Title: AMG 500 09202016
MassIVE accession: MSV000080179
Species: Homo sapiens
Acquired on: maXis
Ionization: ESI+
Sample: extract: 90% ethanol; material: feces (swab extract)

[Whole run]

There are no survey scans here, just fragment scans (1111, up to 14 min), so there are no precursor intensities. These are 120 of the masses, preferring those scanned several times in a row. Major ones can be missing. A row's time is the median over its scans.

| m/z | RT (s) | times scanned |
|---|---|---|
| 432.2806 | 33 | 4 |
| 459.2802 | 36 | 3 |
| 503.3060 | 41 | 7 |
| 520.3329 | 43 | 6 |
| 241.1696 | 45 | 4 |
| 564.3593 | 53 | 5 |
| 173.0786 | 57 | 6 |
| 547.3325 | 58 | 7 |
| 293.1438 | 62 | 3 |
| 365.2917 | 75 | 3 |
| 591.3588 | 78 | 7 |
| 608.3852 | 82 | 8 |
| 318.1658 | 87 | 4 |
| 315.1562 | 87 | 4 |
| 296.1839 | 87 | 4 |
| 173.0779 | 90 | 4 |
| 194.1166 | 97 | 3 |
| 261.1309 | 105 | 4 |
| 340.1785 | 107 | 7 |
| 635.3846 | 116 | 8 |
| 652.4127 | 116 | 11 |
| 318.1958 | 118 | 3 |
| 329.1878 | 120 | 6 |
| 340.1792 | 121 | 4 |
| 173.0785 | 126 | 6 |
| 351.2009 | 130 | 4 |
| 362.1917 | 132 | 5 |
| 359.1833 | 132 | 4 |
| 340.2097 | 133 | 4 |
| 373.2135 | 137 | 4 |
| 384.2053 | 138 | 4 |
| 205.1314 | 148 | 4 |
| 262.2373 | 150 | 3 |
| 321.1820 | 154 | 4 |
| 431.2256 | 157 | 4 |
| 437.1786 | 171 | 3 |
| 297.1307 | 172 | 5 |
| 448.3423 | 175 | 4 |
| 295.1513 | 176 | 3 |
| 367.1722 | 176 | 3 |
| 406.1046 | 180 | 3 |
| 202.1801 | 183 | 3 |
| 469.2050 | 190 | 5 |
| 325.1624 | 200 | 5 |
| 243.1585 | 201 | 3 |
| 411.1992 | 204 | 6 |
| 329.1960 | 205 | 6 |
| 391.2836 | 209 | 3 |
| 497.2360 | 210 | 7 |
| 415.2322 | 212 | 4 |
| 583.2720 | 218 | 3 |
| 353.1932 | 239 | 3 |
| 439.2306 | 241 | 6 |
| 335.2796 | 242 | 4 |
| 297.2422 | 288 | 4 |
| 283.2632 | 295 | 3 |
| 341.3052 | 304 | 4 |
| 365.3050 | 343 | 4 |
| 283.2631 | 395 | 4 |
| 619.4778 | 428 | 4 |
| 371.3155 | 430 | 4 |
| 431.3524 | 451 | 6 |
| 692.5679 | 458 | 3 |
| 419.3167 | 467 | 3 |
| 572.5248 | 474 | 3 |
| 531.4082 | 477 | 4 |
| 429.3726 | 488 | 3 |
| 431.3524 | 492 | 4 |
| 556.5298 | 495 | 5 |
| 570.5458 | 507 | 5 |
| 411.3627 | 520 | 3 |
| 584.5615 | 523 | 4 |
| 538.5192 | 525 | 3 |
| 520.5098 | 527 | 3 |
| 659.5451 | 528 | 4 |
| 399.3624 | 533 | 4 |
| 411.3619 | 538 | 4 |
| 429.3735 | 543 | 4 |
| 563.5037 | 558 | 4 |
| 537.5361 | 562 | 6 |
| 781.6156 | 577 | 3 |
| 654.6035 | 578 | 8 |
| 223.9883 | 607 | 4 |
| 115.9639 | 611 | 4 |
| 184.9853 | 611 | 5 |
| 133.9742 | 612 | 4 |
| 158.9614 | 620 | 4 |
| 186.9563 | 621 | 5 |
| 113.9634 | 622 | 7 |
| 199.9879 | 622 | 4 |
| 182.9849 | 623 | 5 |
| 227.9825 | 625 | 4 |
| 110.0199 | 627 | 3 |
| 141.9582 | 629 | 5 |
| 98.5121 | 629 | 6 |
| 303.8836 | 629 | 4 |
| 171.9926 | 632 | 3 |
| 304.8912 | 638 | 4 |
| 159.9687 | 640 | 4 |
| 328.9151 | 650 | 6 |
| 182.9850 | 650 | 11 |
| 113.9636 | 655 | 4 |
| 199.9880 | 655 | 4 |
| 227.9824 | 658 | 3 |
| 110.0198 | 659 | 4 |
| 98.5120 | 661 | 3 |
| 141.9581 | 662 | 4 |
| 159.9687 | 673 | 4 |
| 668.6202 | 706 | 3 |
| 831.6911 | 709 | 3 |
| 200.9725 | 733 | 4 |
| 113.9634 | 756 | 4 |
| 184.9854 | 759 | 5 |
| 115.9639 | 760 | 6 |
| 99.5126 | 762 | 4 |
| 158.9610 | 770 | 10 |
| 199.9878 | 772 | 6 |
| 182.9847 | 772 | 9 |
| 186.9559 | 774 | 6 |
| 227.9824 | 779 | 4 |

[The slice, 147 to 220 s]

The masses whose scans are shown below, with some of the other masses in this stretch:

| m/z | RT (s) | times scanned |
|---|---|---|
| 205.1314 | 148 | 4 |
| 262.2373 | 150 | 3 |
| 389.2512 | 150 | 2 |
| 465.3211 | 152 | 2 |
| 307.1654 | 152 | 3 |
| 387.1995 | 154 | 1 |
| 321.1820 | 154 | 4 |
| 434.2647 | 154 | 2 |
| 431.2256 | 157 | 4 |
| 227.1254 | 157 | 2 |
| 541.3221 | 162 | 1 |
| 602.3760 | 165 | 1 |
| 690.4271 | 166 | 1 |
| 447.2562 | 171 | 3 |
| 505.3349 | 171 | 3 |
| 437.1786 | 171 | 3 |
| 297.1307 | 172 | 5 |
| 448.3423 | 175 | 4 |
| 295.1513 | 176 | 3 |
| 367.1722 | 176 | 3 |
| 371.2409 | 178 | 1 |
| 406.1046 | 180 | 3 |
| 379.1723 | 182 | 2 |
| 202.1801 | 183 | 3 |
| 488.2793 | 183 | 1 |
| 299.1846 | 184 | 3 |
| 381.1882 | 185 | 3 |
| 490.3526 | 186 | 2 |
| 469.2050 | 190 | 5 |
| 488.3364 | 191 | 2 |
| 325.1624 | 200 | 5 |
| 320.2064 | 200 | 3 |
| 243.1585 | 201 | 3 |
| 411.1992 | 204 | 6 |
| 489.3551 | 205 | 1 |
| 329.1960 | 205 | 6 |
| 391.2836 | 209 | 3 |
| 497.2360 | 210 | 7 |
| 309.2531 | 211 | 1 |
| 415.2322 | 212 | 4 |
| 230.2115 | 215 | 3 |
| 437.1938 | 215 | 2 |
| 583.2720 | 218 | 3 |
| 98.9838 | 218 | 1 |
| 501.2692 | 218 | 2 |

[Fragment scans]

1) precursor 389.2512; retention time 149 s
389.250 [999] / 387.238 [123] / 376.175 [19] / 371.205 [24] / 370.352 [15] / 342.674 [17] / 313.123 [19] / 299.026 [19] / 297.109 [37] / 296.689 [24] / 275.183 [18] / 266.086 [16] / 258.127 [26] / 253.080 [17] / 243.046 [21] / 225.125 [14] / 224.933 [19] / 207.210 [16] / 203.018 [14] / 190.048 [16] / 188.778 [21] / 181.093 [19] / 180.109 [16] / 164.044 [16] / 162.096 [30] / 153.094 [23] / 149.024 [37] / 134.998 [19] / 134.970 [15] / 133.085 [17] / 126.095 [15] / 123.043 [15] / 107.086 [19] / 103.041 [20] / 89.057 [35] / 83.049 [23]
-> By mass alone: 107.086 C8H11+, 83.049 C5H7O+.

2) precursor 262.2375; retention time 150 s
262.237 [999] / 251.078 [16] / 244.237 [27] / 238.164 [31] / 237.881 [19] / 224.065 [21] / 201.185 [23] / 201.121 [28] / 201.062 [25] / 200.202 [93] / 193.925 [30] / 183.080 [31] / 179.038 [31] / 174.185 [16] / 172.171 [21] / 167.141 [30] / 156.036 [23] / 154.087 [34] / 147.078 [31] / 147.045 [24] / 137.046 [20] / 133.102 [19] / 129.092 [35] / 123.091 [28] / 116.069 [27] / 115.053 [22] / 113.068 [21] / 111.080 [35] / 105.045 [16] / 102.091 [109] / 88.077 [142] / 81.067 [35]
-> Ion formula probably C14H32NO3+.

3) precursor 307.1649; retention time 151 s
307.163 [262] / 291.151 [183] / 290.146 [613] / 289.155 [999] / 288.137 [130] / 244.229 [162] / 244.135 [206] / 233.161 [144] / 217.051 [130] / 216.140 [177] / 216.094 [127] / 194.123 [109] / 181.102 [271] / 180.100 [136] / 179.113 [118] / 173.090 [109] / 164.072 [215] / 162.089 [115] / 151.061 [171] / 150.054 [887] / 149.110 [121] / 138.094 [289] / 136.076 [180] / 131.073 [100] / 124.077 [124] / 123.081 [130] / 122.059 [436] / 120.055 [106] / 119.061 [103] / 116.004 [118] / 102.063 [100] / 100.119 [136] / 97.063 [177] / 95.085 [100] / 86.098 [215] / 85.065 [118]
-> Ion C16H23N2O4+, likely [M+H]+ of C16H22N2O4; structure open.

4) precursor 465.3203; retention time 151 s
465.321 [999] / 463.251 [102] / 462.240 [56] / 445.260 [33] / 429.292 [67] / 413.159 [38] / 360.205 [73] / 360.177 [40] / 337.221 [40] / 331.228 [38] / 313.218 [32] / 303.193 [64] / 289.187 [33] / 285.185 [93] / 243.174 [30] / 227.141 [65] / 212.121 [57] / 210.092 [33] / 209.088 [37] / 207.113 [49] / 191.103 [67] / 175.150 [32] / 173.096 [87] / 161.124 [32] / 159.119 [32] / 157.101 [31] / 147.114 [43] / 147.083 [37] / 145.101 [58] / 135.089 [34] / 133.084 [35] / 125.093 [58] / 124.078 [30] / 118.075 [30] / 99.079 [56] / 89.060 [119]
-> Tentatively Ecdysone, CC(C(O)CCC(C)(C)O)C1CCC2(O)C3=CC(=O)C4CC(O)C(O)CC4(C)C3CCC12C (C27H44O6, [M+H]+).

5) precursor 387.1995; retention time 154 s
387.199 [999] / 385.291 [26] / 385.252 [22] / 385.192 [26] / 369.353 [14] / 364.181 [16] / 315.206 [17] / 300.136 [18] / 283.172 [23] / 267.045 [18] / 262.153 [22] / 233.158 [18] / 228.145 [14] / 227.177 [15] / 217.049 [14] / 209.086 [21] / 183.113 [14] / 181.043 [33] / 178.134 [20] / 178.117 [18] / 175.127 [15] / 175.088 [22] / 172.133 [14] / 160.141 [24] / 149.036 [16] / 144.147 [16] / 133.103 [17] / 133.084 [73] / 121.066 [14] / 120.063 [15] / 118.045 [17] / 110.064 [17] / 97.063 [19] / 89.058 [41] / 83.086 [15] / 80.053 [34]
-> By mass alone: 172.133 C9H18NO2+, 83.086 C6H11+.

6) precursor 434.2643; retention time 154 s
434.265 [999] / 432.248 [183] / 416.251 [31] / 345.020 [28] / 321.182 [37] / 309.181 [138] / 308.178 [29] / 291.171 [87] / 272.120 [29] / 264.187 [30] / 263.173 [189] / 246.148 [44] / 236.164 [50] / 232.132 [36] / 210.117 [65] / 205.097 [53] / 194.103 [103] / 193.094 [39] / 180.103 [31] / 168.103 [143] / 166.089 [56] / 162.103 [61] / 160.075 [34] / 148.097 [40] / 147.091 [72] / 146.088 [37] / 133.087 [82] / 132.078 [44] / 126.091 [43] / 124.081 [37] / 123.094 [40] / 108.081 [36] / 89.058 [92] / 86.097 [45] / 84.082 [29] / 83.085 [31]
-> Ion formula probably C23H36N3O5+. Confidence 0.68.
Assigned peaks:
- m/z 83.085 C6H11+
- m/z 108.081 C7H10N+
- m/z 126.091 C7H12NO+
- m/z 147.091 C9H11N2+
- m/z 148.097 C6H14NO3+
- m/z 160.075 C10H10NO+
- m/z 162.103 C9H12N3+
- m/z 205.097 C11H13N2O2+
- m/z 232.132 C14H18NO2+
- m/z 236.164 C14H22NO2+ (loss of C9H14N2O3)
- m/z 246.148 C15H20NO2+ (loss of C8H16N2O3)
- m/z 264.187 C20H24+•
- m/z 272.120 C20H16O+•
- m/z 309.181 C16H25N2O4+ (loss of C7H11NO)
- m/z 321.182 C20H23N3O+•
- m/z 434.265 C23H36N3O5+ (precursor)

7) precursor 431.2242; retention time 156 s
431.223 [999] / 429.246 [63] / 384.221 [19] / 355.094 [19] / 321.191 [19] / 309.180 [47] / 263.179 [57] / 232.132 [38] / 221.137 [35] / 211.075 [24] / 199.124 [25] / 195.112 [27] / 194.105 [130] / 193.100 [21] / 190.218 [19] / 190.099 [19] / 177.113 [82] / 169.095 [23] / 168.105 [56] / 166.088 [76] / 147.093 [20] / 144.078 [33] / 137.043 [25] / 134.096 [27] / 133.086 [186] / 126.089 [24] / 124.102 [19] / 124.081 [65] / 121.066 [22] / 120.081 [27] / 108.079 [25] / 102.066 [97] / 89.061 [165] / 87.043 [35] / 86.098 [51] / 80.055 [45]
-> By mass alone: 134.096 C9H12N+, 133.086 C6H13O3+, 120.081 C8H10N+, 102.066 C3H8N3O+. Possible markers: 133.086 (polyethylene glycol unit).

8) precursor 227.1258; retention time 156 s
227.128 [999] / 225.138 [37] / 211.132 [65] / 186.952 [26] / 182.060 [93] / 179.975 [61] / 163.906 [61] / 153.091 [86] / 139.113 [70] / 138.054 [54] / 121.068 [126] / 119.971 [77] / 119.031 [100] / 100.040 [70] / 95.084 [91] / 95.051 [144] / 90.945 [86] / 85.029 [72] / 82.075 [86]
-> Precursor loses C5H8O4 to 95.084.

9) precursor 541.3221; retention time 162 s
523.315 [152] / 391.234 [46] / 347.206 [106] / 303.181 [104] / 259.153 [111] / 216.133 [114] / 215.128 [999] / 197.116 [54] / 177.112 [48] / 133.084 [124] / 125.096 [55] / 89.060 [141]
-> Ion C25H49O12+, likely [M+H]+ of C25H48O12; structure open. Confidence 0.94.
Candidates for C25H48O12 [M+H]+, with the chance of each:
- O=C(O)CCCCCCCC(=O)OCCOCCOCCOCCOCCOCCOCCOCCO (in silico), p=0.19
- none of these, p=0.81
Assigned peaks:
- m/z 89.060 C4H9O2+
- m/z 125.096 C8H13O+
- m/z 177.112 C8H17O4+
- m/z 197.116 C11H17O3+
- m/z 215.128 C11H19O4+
- m/z 259.153 C13H23O5+
- m/z 303.181 C15H27O6+
- m/z 347.206 C17H31O7+ (loss of C8H18O5)

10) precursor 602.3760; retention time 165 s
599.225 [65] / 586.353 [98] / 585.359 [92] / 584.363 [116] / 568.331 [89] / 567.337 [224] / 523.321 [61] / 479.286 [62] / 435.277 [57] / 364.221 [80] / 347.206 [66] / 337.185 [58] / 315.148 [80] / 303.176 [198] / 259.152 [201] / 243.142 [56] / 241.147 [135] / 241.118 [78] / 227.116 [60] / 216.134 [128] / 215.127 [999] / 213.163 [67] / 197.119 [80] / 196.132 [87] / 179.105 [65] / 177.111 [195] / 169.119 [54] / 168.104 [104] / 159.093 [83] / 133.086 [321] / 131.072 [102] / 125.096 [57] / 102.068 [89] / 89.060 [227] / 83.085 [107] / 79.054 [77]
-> Ion C27H56NO13+, likely [M+NH4]+ of C27H52O13; structure open. Confidence 0.75.
Candidates for C27H52O13 [M+NH4]+, with the chance of each:
- C#CCOCCOCCOCCOCCOCCOCCOCCOCCOCCOCCOCCOCCO, p=0.38
- none of these, p=0.62
Assigned peaks:
- m/z 79.054 C6H7+
- m/z 83.085 C6H11+
- m/z 89.060 C4H9O2+
- m/z 125.096 C8H13O+
- m/z 133.086 C6H13O3+
- m/z 177.111 C8H17O4+
- m/z 196.132 C11H18NO2+
- m/z 213.163 C16H21+
- m/z 215.127 C11H19O4+
- m/z 241.147 C16H19NO+•
- m/z 337.185 C15H29O8+
- m/z 567.337 C27H51O12+ (loss of H2O + NH3)
- m/z 568.331 C26H50NO12+
- m/z 584.363 C27H54NO12+ (loss of H2O)

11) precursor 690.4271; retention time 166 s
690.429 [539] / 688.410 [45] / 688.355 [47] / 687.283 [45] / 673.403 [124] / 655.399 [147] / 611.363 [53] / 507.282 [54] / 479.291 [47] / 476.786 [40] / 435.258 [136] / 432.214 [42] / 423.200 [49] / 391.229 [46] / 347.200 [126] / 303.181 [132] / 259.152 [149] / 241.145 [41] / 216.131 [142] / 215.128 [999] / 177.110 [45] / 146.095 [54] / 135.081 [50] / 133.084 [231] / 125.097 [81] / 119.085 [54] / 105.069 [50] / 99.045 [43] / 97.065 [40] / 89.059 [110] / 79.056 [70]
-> Ranked ion formulas (unconfirmed): C35H61N3NaO9+, score 0.14. By mass alone: 119.085 C9H11+, 89.059 C4H9O2+.

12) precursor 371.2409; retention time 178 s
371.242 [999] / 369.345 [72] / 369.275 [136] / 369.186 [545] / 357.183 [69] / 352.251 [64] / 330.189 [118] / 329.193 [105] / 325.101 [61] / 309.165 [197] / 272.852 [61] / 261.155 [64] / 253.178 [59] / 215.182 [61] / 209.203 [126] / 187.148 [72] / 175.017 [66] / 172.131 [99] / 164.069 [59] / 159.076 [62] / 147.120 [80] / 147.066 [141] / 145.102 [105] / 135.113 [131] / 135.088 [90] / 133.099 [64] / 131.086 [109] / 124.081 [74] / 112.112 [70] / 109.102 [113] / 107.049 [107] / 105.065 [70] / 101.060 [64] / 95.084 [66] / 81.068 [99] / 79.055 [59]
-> Precursor loses C3H6 to 329.193. By mass alone: 159.076 C6H11N2O3+, 147.066 C7H7N4+, 112.112 C7H14N+, 107.049 C7H7O+, 105.065 C3H9N2O2+, 101.060 C5H9O2+.

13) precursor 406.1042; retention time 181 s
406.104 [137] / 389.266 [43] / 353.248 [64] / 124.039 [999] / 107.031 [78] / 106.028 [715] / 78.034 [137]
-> By mass alone: 124.039 C6H6NO2+, 78.034 C5H4N+.

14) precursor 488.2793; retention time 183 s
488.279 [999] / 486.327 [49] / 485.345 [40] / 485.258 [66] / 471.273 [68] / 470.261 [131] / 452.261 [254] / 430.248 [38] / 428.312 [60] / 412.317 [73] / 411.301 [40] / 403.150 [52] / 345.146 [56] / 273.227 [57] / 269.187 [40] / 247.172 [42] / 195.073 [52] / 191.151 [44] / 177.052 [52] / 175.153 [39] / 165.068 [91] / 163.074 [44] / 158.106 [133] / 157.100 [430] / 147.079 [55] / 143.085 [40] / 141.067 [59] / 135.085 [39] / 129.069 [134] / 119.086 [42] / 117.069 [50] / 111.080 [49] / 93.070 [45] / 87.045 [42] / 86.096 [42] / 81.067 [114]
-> By mass alone: 143.085 C11H11+, 129.069 C10H9+, 117.069 C9H9+, 111.080 C7H11O+, 93.070 C7H9+, 86.096 C5H12N+.

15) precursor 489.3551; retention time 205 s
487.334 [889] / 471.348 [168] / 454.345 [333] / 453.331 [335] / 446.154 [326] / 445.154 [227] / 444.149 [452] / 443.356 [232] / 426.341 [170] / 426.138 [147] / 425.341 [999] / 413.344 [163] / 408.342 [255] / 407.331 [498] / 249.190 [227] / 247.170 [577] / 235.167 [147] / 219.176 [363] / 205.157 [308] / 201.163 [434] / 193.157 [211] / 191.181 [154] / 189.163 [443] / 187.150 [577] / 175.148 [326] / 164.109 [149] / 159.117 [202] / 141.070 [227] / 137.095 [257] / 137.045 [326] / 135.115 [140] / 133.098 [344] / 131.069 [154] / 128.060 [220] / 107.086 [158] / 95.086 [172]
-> Ion formula probably C30H49O5+. A better scan would help confirm this.

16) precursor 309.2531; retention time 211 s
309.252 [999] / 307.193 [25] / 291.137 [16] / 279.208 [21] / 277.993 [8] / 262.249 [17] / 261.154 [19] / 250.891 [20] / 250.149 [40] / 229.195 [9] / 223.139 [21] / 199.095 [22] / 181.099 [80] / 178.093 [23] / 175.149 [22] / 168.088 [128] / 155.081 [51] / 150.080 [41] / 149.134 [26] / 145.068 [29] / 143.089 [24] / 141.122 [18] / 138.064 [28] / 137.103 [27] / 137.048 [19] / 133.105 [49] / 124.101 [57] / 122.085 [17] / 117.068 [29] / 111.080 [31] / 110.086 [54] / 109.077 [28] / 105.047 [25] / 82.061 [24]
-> By mass alone: 155.081 C7H11N2O2+.

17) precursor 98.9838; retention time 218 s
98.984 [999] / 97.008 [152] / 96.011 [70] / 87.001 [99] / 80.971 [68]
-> Ion formula probably H4O4P+. May be an in-source fragment.

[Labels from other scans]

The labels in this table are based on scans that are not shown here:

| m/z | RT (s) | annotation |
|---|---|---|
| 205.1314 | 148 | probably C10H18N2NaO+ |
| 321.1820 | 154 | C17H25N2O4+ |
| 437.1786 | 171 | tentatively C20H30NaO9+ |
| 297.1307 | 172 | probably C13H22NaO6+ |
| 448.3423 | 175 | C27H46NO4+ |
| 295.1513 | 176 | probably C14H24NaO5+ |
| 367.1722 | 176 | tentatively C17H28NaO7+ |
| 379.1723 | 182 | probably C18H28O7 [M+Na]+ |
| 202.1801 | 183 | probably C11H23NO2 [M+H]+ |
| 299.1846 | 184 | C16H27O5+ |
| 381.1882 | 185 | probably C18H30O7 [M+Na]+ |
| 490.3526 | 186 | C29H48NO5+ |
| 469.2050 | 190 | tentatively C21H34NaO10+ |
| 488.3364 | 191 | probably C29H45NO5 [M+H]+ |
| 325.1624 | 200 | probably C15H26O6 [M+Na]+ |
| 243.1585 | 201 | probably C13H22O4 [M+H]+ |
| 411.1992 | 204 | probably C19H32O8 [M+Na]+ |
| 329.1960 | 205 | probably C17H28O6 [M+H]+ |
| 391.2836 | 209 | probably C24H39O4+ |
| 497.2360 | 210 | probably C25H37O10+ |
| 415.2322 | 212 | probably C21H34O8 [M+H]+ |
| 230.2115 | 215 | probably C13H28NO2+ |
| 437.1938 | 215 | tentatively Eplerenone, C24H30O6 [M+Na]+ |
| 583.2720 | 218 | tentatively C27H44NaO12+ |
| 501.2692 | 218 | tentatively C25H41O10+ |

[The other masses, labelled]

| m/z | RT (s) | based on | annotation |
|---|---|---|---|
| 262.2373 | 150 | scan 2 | tentatively C14H32NO3+ |
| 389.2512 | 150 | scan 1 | unlabelled |
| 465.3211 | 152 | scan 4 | tentatively Ecdysone, C27H44O6 [M+H]+ |
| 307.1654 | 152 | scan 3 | probably C16H22N2O4 [M+H]+ |
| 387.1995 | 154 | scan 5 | unlabelled |
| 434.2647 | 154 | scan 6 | tentatively C23H36N3O5+ |
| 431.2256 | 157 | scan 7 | unlabelled |
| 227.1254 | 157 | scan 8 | unlabelled |
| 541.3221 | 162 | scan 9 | probably C25H48O12 [M+H]+ |
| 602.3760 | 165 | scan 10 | probably C27H52O13 [M+NH4]+ |
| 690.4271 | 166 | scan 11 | unlabelled |
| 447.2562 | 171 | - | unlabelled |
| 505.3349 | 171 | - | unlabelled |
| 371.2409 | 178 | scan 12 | unlabelled |
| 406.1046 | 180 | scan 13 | unlabelled |
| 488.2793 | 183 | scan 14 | unlabelled |
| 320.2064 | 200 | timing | probably [M+NH4]+ of the molecule that gives 325.1624 (C15H26O6) |
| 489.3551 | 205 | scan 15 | tentatively C30H49O5+ |
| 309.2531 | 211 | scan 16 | unlabelled |
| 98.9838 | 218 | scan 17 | tentatively H4O4P+ |

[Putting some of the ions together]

- At 200 s, 2 masses probably come from one molecule, C15H26O6: 325.1624 [M+Na]+ and 320.2064 [M+NH4]+.